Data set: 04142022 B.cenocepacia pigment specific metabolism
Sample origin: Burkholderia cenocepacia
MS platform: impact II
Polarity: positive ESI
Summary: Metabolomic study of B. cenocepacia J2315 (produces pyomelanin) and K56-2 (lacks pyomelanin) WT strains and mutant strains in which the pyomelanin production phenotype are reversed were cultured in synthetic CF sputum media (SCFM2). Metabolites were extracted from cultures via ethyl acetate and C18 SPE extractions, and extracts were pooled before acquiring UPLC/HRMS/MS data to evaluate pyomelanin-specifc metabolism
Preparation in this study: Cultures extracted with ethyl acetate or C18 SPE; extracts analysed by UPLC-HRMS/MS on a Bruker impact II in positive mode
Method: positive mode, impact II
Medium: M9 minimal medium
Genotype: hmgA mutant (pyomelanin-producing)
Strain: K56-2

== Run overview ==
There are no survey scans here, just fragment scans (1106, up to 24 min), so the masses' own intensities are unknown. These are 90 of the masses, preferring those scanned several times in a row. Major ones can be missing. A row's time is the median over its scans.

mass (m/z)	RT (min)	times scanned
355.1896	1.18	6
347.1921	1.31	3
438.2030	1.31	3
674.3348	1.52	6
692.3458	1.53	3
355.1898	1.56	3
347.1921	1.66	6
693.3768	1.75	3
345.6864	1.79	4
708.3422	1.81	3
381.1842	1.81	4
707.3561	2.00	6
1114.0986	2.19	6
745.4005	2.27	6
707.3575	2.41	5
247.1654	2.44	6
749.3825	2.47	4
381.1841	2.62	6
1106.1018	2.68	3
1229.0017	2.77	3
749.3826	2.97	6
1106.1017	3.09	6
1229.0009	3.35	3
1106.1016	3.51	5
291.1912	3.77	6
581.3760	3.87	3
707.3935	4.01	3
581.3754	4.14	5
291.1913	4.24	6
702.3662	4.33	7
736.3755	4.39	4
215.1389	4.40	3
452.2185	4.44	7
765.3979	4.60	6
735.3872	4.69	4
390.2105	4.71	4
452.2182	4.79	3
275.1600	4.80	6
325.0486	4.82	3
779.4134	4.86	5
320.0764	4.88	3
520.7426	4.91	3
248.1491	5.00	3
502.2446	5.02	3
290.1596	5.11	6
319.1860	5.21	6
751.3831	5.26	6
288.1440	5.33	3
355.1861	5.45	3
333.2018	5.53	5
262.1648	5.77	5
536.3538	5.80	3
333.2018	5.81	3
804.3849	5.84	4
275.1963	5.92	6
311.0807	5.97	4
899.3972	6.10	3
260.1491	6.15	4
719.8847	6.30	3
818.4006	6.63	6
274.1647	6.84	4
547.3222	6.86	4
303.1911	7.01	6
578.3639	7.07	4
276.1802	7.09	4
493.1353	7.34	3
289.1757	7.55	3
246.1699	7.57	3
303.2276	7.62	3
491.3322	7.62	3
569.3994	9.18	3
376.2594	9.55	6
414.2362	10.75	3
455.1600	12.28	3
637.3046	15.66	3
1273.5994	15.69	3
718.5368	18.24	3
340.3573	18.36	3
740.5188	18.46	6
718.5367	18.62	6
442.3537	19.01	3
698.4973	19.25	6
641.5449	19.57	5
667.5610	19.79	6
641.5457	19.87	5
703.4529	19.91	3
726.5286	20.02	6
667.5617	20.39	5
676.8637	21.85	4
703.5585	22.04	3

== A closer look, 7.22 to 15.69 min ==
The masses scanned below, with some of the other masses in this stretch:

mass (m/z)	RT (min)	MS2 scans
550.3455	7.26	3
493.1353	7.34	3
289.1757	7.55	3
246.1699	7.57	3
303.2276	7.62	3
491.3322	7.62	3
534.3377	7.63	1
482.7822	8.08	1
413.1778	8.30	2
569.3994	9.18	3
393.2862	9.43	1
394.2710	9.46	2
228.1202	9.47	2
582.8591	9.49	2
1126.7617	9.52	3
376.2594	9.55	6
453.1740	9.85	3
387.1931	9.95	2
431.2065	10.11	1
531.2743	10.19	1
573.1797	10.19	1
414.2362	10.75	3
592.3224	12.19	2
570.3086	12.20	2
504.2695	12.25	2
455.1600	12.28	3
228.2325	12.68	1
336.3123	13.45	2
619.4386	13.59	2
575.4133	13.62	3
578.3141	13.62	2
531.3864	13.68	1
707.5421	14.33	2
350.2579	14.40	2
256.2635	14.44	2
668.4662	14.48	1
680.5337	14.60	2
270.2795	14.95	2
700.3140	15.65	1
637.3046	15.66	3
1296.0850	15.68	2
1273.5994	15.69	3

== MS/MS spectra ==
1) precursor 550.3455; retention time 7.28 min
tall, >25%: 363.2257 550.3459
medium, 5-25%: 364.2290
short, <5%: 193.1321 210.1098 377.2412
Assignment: Tentative composition C27H49N3NaO7+.

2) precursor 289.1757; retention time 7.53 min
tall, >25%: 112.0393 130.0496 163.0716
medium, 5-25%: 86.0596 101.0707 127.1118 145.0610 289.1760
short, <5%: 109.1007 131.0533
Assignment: C13H25N2O5+; most likely C13H24N2O5 as [M+H]+. No structure assigned.
Peak assignments: 86.0596: C4H8NO+; 101.0707: C4H9N2O+; 112.0393: C5H6NO2+; 127.1118: C8H15O+; 130.0496: C5H8NO3+; 145.0610: C5H9N2O3+; 163.0716: C5H11N2O4+; 289.1760: C13H25N2O5+ precursor

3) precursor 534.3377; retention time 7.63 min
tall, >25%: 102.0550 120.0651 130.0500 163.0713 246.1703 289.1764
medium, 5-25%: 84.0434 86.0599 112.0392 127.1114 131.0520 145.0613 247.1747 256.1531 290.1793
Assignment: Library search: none. Formula: undetermined. Small ions: 130.0500 C5H8NO3+, 120.0651 C4H10NO3+, 112.0392 C5H6NO2+, 102.0550 C4H8NO2+, 86.0599 C4H8NO+.

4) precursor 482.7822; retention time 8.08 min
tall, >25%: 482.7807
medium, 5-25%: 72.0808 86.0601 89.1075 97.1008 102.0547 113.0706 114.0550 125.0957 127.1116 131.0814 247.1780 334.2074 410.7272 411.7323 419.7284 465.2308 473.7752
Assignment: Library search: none. Formula: undetermined. Small ions: 114.0550 C5H8NO2+, 113.0706 C5H9N2O+, 102.0547 C4H8NO2+, 97.1008 C7H13+, 89.1075 C4H13N2+, 86.0601 C4H8NO+, 72.0808 C4H10N+.

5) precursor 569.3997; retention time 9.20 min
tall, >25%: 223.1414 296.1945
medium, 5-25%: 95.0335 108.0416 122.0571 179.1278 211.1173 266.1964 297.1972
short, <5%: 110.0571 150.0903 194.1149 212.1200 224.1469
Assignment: Tentative composition C26H54N6NaO6+.
Peak assignments: 108.0416: C4H7NNaO+

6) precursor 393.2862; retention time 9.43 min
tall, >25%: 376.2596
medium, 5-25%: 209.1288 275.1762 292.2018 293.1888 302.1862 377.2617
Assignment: [M+NH4]+ of C21H33N3O3; best candidate, uncertain: CC(C)(C)C(=O)Nc1cc(NC(=O)C(C)(C)C)cc(NC(=O)C(C)(C)C)c1. Likely class: Benzene and substituted derivatives.
Peak assignments: 209.1288: C11H17N2O2+; 275.1762: C16H23N2O2+; 292.2018: C16H26N3O2+; 376.2596: C21H34N3O3+ loss of NH3
Chance of each structure for C21H33N3O3 [M+NH4]+: 0.67 CC(C)(C)C(=O)Nc1cc(NC(=O)C(C)(C)C)cc(NC(=O)C(C)(C)C)c1; 0.05 N-[3,5-bis(2-methylbutanoylamino)phenyl]-2-methylbutanamide, CCC(C)C(=O)Nc1cc(NC(=O)C(C)CC)cc(NC(=O)C(C)CC)c1; 0.28 other

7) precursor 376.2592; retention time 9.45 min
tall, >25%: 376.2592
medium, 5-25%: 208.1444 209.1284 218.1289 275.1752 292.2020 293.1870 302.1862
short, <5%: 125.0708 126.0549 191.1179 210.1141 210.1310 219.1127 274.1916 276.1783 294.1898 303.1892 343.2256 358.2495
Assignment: [M+H]+ of C21H33N3O3, probably CC(C)(C)C(=O)Nc1cc(NC(=O)C(C)(C)C)cc(NC(=O)C(C)(C)C)c1. Likely class: Benzene and substituted derivatives.
Peak assignments: 125.0708: C6H9N2O+; 126.0549: C6H8NO2+; 191.1179: C11H15N2O+; 208.1444: C11H18N3O+; 209.1284: C11H17N2O2+; 218.1289: C12H16N3O+; 219.1127: C12H15N2O2+; 274.1916: C16H24N3O+; 275.1752: C16H23N2O2+ (piece *c1cc(NC(=O)C(C)(C)C)cc(NC(=O)C(C)(C)C)c1); 292.2020: C16H26N3O2+ (piece *Nc1cc(NC(=O)C(C)(C)C)cc(NC(=O)C(C)(C)C)c1); 293.1870: C16H25N2O3+ loss of C5H9N; 302.1862: C17H24N3O2+ loss of C4H10O; 358.2495: C21H32N3O2+ loss of H2O; 376.2592: C21H34N3O3+ precursor
Chance of each structure for C21H33N3O3 [M+H]+: 0.71 CC(C)(C)C(=O)Nc1cc(NC(=O)C(C)(C)C)cc(NC(=O)C(C)(C)C)c1; 0.29 other

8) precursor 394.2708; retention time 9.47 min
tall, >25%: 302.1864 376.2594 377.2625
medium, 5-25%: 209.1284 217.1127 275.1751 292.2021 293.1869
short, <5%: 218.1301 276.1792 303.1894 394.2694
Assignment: C21H36N3O4+; most likely C21H35N3O4 as [M+H]+. No structure assigned.
Peak assignments: 209.1284: C11H17N2O2+; 275.1751: C16H23N2O2+; 292.2021: C16H26N3O2+; 293.1869: C16H25N2O3+; 376.2594: C21H34N3O3+ loss of H2O; 394.2694: C21H36N3O4+ precursor
Chance of each structure for C21H35N3O4 [M+H]+: 0.10 CC(C)(C)C(=O)NCC1OC(Cc2cc(CN3CCCCC3)on2)CCC1O (in silico); 0.90 other

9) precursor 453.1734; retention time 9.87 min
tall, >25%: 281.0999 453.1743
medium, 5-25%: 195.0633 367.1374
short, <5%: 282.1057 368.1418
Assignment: [M+Na]+ of C20H30O10; best candidate, uncertain: CC1CC(=O)OC(C)CC(=O)OC(C)CC(=O)OC(C)CC(=O)OC(C)CC(=O)O1. Likely class: Carboxylic acids and derivatives.
Chance of each structure for C20H30O10 [M+Na]+: 0.51 CC1CC(=O)OC(C)CC(=O)OC(C)CC(=O)OC(C)CC(=O)OC(C)CC(=O)O1; 0.04 CCC1OC(=O)C(CC)OC(=O)C(CC)OC(=O)C(CC)OC(=O)C(CC)OC1=O; 0.45 other

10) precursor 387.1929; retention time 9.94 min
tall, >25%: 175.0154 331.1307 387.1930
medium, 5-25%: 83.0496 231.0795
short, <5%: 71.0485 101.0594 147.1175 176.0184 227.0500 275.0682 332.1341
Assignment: Tentative composition C21H27N2O5+. A better scan would help confirm this.

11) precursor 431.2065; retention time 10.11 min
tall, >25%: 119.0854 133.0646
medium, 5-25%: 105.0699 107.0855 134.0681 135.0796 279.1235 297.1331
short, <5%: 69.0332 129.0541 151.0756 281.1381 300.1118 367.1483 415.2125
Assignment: Tentative composition C24H31O7+.
Peak assignments: 105.0699: C8H9+; 107.0855: C8H11+; 119.0854: C9H11+; 133.0646: C9H9O+; 135.0796: C9H11O+; 151.0756: C9H11O2+; 279.1235: C15H19O5+; 297.1331: C15H21O6+

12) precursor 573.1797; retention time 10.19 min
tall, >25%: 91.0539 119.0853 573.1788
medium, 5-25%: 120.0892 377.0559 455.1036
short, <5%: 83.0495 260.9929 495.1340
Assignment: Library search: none. Formula: undetermined. Small ions: 119.0853 C9H11+, 91.0539 C7H7+.

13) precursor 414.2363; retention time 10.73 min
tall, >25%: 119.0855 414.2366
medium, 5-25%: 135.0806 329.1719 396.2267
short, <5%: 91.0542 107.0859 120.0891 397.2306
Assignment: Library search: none. Ranked ion formulas (unconfirmed): C23H32N3O4+, score 0.25. Precursor loses H2O to 396.2267. Small ions: 119.0855 C9H11+.

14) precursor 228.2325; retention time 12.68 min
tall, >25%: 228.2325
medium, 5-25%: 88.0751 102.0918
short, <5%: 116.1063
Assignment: Likely Tetradecanamide, CCCCCCCCCCCCCC(N)=O or a close isomer (C14H29NO, [M+H]+). Likely class: Fatty Acyls.
Peak assignments: 88.0751: C4H10NO+; 102.0918: C5H12NO+; 116.1063: C6H14NO+; 228.2325: C14H30NO+ precursor

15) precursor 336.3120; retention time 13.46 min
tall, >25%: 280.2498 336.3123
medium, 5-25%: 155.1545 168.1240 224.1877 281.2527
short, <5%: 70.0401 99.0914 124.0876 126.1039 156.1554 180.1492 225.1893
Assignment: [M+H]+ of C19H37N5; best candidate, uncertain: 2-N,2-N,4-N,4-N-tetrabutyl-1,3,5-triazine-2,4-diamine, CCCCN(CCCC)c1ncnc(N(CCCC)CCCC)n1.
Peak assignments: 99.0914: C5H11N2+; 124.0876: C6H10N3+; 155.1545: C9H19N2+; 168.1240: C7H14N5+; 180.1492: C10H18N3+; 224.1877: C11H22N5+; 280.2498: C15H30N5+ loss of C4H8; 336.3123: C19H38N5+ precursor
Chance of each structure for C19H37N5 [M+H]+: 0.60 2-N,2-N,4-N,4-N-tetrabutyl-1,3,5-triazine-2,4-diamine, CCCCN(CCCC)c1ncnc(N(CCCC)CCCC)n1; 0.03 CC(C)CN(CC(C)C)c1ncnc(N(CC(C)C)CC(C)C)n1 (in silico); 0.37 other

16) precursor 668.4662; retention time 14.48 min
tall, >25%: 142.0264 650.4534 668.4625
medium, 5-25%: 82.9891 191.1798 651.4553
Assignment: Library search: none. Ranked ion formulas (unconfirmed): C35H68NNaO7P+, score 0.24. Precursor loses H2O to 650.4534.

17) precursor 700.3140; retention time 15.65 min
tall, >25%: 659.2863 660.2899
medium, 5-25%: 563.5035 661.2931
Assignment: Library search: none. Ranked ion formulas (unconfirmed): C33H50NO15+, score 0.15.

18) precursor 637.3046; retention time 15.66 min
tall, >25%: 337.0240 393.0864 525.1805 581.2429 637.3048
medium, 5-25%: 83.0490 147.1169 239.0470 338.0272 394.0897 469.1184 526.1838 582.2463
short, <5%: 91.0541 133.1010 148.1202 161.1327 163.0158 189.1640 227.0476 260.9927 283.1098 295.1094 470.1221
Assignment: Tentative composition C33H51O8P2+.
Peak assignments: 83.0490: C5H7O+; 147.1169: C11H15+; 163.0158: C5H8O4P+; 393.0864: C15H23O8P2+; 469.1184: C21H27O8P2+; 525.1805: C25H35O8P2+; 581.2429: C29H43O8P2+ loss of C4H8; 637.3048: C33H51O8P2+ precursor

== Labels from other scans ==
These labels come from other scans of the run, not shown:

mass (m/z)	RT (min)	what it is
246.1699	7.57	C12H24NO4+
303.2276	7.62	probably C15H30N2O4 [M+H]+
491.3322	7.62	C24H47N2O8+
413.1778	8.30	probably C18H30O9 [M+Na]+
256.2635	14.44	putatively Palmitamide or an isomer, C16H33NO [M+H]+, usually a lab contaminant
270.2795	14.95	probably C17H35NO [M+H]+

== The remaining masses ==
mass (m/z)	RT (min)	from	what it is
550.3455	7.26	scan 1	tentatively C27H49N3NaO7+
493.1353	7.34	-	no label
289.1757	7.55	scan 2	probably C13H24N2O5 [M+H]+
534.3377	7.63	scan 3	no label
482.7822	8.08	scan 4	no label
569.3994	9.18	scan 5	tentatively C26H54N6NaO6+
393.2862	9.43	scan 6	tentatively CC(C)(C)C(=O)Nc1cc(NC(=O)C(C)(C)C)cc(NC(=O)C(C)(C)C)c1, C21H33N3O3 [M+NH4]+, usually a lab contaminant
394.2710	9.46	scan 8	probably C21H35N3O4 [M+H]+
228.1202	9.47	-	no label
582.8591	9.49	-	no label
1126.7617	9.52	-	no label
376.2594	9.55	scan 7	likely CC(C)(C)C(=O)Nc1cc(NC(=O)C(C)(C)C)cc(NC(=O)C(C)(C)C)c1, C21H33N3O3 [M+H]+, usually a lab contaminant
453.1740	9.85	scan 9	tentatively CC1CC(=O)OC(C)CC(=O)OC(C)CC(=O)OC(C)CC(=O)OC(C)CC(=O)O1, C20H30O10 [M+Na]+, usually a lab contaminant
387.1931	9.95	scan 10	tentatively C21H27N2O5+
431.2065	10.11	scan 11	tentatively C24H31O7+
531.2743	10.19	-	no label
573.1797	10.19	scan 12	no label
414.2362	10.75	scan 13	no label
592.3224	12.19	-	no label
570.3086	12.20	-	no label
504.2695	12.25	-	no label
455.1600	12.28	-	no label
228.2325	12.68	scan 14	likely Tetradecanamide or an isomer, C14H29NO [M+H]+, usually a lab contaminant
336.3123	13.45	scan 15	tentatively 2-N,2-N,4-N,4-N-tetrabutyl-1,3,5-triazine-2,4-diamine, C19H37N5 [M+H]+, usually a lab contaminant
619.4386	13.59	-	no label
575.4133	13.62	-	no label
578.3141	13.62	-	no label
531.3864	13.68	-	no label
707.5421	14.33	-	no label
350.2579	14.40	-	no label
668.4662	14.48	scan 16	no label
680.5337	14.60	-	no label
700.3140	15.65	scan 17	no label
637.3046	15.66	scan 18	tentatively C33H51O8P2+
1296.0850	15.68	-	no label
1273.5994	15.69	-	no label